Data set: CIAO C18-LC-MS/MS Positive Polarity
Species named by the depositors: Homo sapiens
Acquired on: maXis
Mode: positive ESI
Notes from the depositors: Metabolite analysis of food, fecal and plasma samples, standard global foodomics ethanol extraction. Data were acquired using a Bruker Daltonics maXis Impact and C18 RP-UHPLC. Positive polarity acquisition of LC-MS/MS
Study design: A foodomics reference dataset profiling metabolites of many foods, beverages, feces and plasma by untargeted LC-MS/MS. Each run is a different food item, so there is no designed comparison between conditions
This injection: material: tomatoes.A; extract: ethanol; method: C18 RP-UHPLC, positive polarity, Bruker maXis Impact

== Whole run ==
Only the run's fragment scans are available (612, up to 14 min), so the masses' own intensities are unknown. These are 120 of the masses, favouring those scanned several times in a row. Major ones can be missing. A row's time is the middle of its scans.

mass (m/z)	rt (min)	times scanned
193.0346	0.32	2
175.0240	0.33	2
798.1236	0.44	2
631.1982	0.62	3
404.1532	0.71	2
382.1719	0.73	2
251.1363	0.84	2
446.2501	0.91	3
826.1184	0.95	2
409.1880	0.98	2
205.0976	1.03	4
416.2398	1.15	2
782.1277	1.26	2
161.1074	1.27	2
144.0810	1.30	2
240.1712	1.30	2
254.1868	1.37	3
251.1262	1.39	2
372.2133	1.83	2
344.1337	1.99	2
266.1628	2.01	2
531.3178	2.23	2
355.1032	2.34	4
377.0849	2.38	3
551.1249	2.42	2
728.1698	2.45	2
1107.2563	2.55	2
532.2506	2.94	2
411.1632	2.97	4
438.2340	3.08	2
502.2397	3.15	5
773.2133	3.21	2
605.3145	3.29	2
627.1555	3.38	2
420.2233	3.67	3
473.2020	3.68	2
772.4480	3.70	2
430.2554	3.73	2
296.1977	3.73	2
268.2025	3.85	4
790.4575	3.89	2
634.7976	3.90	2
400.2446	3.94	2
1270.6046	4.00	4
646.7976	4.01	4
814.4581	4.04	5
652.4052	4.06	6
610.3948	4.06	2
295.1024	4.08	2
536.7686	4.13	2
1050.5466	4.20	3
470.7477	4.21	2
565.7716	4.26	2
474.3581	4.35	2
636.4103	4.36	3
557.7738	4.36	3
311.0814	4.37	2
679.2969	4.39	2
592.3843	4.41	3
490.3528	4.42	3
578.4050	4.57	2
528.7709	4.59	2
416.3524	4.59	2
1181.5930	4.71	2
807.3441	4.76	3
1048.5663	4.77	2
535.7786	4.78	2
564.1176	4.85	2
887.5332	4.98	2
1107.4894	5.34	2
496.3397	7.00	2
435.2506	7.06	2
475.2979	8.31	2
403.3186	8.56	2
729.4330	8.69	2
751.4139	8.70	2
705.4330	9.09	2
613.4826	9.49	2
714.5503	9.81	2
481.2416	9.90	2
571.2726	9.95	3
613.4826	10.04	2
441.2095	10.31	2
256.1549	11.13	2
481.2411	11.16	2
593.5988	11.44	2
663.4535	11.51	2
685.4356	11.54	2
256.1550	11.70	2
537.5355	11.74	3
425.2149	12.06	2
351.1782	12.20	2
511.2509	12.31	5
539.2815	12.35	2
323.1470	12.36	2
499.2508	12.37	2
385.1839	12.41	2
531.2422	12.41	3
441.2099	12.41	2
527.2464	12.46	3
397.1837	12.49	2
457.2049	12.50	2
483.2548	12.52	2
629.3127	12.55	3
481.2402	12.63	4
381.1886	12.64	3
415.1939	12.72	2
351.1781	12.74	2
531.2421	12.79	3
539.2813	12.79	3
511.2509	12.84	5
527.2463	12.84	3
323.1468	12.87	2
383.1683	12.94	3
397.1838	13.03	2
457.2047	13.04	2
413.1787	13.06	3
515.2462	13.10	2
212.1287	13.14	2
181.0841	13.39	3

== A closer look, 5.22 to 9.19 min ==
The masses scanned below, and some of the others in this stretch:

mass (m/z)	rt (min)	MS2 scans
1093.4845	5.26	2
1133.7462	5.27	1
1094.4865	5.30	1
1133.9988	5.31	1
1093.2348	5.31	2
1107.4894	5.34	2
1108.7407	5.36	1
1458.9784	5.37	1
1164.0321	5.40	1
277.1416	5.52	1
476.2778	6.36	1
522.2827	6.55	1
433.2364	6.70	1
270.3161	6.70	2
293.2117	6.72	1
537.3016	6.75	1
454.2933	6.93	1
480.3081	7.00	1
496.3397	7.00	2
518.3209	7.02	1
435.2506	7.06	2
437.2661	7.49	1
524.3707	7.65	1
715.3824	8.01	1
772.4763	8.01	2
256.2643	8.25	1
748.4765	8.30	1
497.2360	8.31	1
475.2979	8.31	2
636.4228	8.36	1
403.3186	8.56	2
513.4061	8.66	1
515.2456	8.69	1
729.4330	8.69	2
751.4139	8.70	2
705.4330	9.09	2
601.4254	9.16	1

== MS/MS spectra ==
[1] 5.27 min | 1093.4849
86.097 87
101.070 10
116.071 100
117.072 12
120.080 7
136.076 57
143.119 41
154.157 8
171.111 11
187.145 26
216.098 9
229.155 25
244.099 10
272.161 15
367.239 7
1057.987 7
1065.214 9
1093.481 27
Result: Fragments with one fitting formula: 143.119 C7H15N2O+, 136.076 C8H10NO+, 120.080 C8H10N+, 116.071 C5H10NO2+, 86.097 C5H12N+.

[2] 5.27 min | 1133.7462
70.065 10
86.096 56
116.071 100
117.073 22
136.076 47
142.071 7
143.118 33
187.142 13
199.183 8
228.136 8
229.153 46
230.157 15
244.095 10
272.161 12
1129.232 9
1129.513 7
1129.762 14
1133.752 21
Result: Fragments with one fitting formula: 143.118 C7H15N2O+, 136.076 C8H10NO+, 116.071 C5H10NO2+, 86.096 C5H12N+, 70.065 C4H8N+.

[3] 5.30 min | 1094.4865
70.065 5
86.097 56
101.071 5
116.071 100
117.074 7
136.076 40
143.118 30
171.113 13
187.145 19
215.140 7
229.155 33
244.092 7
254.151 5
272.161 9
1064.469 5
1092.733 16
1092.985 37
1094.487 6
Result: Fragments with one fitting formula: 171.113 C8H15N2O2+, 143.118 C7H15N2O+, 136.076 C8H10NO+, 116.071 C5H10NO2+, 101.071 C4H9N2O+, 86.097 C5H12N+, 70.065 C4H8N+.

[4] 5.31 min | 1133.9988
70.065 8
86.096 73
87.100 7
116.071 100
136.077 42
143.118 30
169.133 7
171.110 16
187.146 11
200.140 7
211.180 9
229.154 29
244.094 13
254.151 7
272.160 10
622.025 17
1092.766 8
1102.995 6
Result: Fragments with one fitting formula: 143.118 C7H15N2O+, 116.071 C5H10NO2+, 86.096 C5H12N+, 70.065 C4H8N+.

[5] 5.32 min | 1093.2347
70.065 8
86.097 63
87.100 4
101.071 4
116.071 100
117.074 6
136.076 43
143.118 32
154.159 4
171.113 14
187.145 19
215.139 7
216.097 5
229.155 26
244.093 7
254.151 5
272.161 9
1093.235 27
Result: Fragments with one fitting formula: 143.118 C7H15N2O+, 136.076 C8H10NO+, 116.071 C5H10NO2+, 86.097 C5H12N+, 70.065 C4H8N+.

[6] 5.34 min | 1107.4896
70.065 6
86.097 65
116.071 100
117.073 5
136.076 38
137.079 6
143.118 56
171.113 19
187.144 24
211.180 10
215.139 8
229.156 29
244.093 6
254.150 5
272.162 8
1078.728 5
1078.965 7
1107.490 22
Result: Fragments with one fitting formula: 171.113 C8H15N2O2+, 143.118 C7H15N2O+, 136.076 C8H10NO+, 116.071 C5H10NO2+, 86.097 C5H12N+, 70.065 C4H8N+.

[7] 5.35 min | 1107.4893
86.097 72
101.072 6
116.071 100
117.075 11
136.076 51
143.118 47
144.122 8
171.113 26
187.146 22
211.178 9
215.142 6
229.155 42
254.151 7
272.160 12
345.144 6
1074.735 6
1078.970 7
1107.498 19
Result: Fragments with one fitting formula: 171.113 C8H15N2O2+, 143.118 C7H15N2O+, 136.076 C8H10NO+, 116.071 C5H10NO2+, 86.097 C5H12N+.

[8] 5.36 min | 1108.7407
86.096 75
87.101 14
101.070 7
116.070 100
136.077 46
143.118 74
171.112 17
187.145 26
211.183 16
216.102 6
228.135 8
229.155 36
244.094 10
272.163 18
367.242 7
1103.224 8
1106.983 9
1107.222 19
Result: Fragments with one fitting formula: 116.070 C5H10NO2+, 86.096 C5H12N+.

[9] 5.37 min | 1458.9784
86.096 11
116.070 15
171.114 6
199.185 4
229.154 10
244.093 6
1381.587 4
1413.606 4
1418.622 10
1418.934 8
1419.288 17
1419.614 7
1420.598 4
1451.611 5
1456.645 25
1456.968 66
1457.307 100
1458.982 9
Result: Fragments with one fitting formula: 116.070 C5H10NO2+, 86.096 C5H12N+.

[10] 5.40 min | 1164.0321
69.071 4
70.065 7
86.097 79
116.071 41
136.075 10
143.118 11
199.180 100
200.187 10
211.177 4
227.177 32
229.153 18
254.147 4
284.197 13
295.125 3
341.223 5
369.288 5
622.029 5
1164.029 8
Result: Fragments with one fitting formula: 143.118 C7H15N2O+, 116.071 C5H10NO2+, 86.097 C5H12N+, 70.065 C4H8N+.

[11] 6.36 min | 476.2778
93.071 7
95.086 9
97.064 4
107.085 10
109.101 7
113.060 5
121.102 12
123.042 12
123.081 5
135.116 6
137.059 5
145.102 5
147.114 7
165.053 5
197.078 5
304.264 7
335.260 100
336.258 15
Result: lysophosphatidylethanolamine; LPE 18:3; C23H42NO7P; [M+H]+. Double-bond position and branching are not determined.
Peak formulas, by exact mass:
  335.260 = C21H35O3+ (loss of C2H8NO4P)
  304.264 = C20H34NO+ (loss of C3H9O6P)
  145.102 = C11H13+
  137.059 = C8H9O2+
  123.081 = C8H11O+
  121.102 = C9H13+
  113.060 = C6H9O2+
  109.101 = C8H13+
  107.085 = C8H11+
  95.086 = C7H11+
  93.071 = C7H9+

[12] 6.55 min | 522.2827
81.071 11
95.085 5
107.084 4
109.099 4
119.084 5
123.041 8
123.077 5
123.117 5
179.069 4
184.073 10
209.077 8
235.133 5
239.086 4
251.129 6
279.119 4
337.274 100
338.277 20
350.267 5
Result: Ion formula probably C24H45NO9P+. This spectrum alone may not be enough to confirm it. Estimated probability 0.57.
Peak formulas, by exact mass:
  337.274 = C21H37O3+ (loss of C3H8NO6P)
  251.129 = C14H19O4+
  239.086 = C19H11+
  235.133 = C14H19O3+
  184.073 = C5H15NO4P+
  123.117 = C9H15+
  95.085 = C7H11+

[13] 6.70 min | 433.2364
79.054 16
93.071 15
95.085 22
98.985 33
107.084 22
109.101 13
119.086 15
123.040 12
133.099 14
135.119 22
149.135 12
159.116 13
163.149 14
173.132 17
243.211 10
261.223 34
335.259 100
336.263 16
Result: Likely the lipid LPA 18:3 (C21H37O7P, [M+H]+). Estimated probability 0.76.
Peak formulas, by exact mass:
  335.259 = C21H35O3+ (loss of H3PO4)
  243.211 = C18H27+
  173.132 = C13H17+
  159.116 = C12H15+
  119.086 = C9H11+
  109.101 = C8H13+
  98.985 = H4O4P+
  95.085 = C7H11+
  93.071 = C7H9+
  79.054 = C6H7+

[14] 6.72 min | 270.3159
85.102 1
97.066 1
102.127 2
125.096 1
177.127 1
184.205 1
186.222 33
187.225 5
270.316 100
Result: Composition C18H40N+; not identified further. Estimated probability 1.00. Class: Organonitrogen compounds.
Peak formulas, by exact mass:
  270.316 = precursor
  186.222 = C12H28N+ (loss of C6H12)
  184.205 = C12H26N+ (loss of C6H14)
  102.127 = C6H16N+ (loss of C12H24)

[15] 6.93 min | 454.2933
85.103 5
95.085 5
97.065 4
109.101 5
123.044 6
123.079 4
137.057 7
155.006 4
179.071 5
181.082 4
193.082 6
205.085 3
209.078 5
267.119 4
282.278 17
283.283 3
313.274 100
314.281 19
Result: Level 3: LPE 16:0 | C21H44NO7P | [M+H]+.
Peak formulas, by exact mass:
  313.274 = C19H37O3+ (loss of C2H8NO4P)
  282.278 = C18H36NO+ (loss of C3H9O6P)
  179.071 = C10H11O3+
  123.044 = C7H7O2+
  109.101 = C8H13+
  97.065 = C6H9O+
  95.085 = C7H11+

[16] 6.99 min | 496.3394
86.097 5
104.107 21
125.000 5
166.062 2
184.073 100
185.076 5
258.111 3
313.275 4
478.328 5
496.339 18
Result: LPC 16:0, C24H50NO7P, [M+H]+; lysophosphatidylcholine by its class-specific fragments.
Peak formulas, by exact mass:
  496.339 = precursor
  478.328 = C24H49NO6P+ (loss of H2O)
  313.275 = C19H37O3+ (loss of C5H14NO4P)
  184.073 = C5H15NO4P+
  125.000 = C2H6O4P+
  104.107 = C5H14NO+
  86.097 = C5H12N+

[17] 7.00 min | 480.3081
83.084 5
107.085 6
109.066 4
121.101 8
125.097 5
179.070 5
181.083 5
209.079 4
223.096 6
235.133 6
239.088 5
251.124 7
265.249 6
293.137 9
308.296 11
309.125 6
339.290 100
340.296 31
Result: lysophosphatidylethanolamine; LPE 18:1; C23H46NO7P; [M+H]+.
Peak formulas, by exact mass:
  339.290 = C21H39O3+ (loss of C2H8NO4P)
  308.296 = C20H38NO+ (loss of C3H9O6P)
  235.133 = C14H19O3+
  223.096 = C12H15O4+
  179.070 = C10H11O3+
  125.097 = C8H13O+
  121.101 = C9H13+
  109.066 = C7H9O+

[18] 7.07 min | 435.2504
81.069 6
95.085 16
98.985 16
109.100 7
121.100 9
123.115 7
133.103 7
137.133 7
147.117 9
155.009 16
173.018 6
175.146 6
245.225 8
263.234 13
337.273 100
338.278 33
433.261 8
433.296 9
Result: Ion formula probably C21H40O7P+. Another ion of the same compound would help confirm this. Estimated probability 0.55.
Peak formulas, by exact mass:
  337.273 = C21H37O3+ (loss of H3PO4)
  147.117 = C11H15+
  137.133 = C10H17+
  98.985 = H4O4P+
  95.085 = C7H11+
  81.069 = C6H9+

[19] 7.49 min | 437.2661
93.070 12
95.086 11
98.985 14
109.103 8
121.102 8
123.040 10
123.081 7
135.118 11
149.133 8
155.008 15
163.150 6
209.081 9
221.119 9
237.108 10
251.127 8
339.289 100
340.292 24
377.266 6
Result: Precursor loses H3PO4 to 339.289. Fragments with one fitting formula: 149.133 C11H17+, 135.118 C10H15+, 121.102 C9H13+, 95.086 C7H11+, 93.070 C7H9+. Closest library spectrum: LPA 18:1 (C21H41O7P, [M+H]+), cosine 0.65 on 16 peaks; too weak to name it.

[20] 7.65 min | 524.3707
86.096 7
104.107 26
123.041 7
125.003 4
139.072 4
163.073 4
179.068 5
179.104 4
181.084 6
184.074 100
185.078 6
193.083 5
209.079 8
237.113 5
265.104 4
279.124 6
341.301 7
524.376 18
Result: lysophosphatidylcholine; LPC 18:0; C26H54NO7P; [M+H]+. Branching and the place of the chain on the backbone are not determined.
Peak formulas, by exact mass:
  524.376 = precursor
  237.113 = C13H17O4+
  184.074 = C5H15NO4P+
  104.107 = C5H14NO+
  86.096 = C5H12N+

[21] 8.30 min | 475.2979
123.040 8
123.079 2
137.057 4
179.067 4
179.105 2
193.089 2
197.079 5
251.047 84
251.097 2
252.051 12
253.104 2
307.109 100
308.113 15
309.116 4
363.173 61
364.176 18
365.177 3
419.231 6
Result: Likely formula C28H43O4P ([M+H]+, ion C28H44O4P+). Estimated probability 0.88. Class: Organic phosphoric acids and derivatives.
Peak formulas, by exact mass:
  363.173 = C20H28O4P+ (loss of C8H16)
  307.109 = C16H20O4P+ (loss of C12H24)
  251.047 = C12H12O4P+

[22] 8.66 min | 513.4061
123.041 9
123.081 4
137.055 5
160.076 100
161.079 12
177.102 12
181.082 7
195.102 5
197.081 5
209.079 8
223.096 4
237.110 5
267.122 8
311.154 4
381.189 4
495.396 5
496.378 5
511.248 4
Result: Likely formula C32H52N2O3 ([M+H]+, ion C32H53N2O3+). Estimated probability 0.83. Class: Indoles and derivatives.
Peak formulas, by exact mass:
  496.378 = C32H50NO3+ (loss of NH3)
  495.396 = C32H51N2O2+ (loss of H2O)
  195.102 = C11H15O3+
  177.102 = C10H13N2O+
  160.076 = C10H10NO+
  123.081 = C8H11O+

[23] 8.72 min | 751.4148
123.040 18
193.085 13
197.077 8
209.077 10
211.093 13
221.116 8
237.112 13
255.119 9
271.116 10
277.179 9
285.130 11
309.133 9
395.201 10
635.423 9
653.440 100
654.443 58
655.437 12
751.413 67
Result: Precursor loses H3PO4 to 653.440.

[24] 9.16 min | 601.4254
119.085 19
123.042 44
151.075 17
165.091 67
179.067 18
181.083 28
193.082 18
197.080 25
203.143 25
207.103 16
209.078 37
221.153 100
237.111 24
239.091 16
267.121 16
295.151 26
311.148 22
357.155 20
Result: Composition C40H57O4+; not identified further. A better scan would help confirm this. Some main peaks are unassigned, so the spectrum may be mixed.

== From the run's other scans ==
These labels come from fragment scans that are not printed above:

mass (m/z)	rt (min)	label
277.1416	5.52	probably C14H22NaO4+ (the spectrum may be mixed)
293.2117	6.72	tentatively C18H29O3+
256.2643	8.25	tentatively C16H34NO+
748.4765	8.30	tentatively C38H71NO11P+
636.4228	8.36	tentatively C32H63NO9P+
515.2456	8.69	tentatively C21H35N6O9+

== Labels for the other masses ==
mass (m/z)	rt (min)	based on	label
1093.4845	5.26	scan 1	unassigned
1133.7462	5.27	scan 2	unassigned
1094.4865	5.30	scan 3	unassigned
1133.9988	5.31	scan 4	unassigned
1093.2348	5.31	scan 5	unassigned
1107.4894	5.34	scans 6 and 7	unassigned
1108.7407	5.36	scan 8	unassigned
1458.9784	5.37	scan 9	unassigned
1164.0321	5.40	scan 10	unassigned
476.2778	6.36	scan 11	LPE 18:3, C23H42NO7P [M+H]+
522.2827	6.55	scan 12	tentatively C24H45NO9P+
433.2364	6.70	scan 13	likely LPA 18:3, C21H37O7P [M+H]+
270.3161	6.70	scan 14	C18H40N+
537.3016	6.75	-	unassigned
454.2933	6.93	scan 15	LPE 16:0, C21H44NO7P [M+H]+
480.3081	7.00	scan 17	LPE 18:1, C23H46NO7P [M+H]+
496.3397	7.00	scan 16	LPC 16:0, C24H50NO7P [M+H]+
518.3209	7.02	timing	probably [M+Na]+ of the molecule that gives 496.3397 (LPC 16:0)
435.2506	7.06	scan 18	tentatively C21H40O7P+
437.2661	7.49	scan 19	unassigned
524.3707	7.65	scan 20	LPC 18:0, C26H54NO7P [M+H]+
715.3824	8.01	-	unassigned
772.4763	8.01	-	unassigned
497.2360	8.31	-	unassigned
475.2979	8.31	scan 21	probably C28H43O4P [M+H]+
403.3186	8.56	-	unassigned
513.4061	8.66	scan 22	probably C32H52N2O3 [M+H]+
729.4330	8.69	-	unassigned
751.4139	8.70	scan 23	unassigned
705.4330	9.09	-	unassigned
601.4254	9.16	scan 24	probably C40H57O4+ (the spectrum may be mixed)

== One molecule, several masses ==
- At 7.00 min, 2 masses probably come from one molecule, LPC 16:0 (C24H50NO7P): 496.3397 [M+H]+ and 518.3209 [M+Na]+.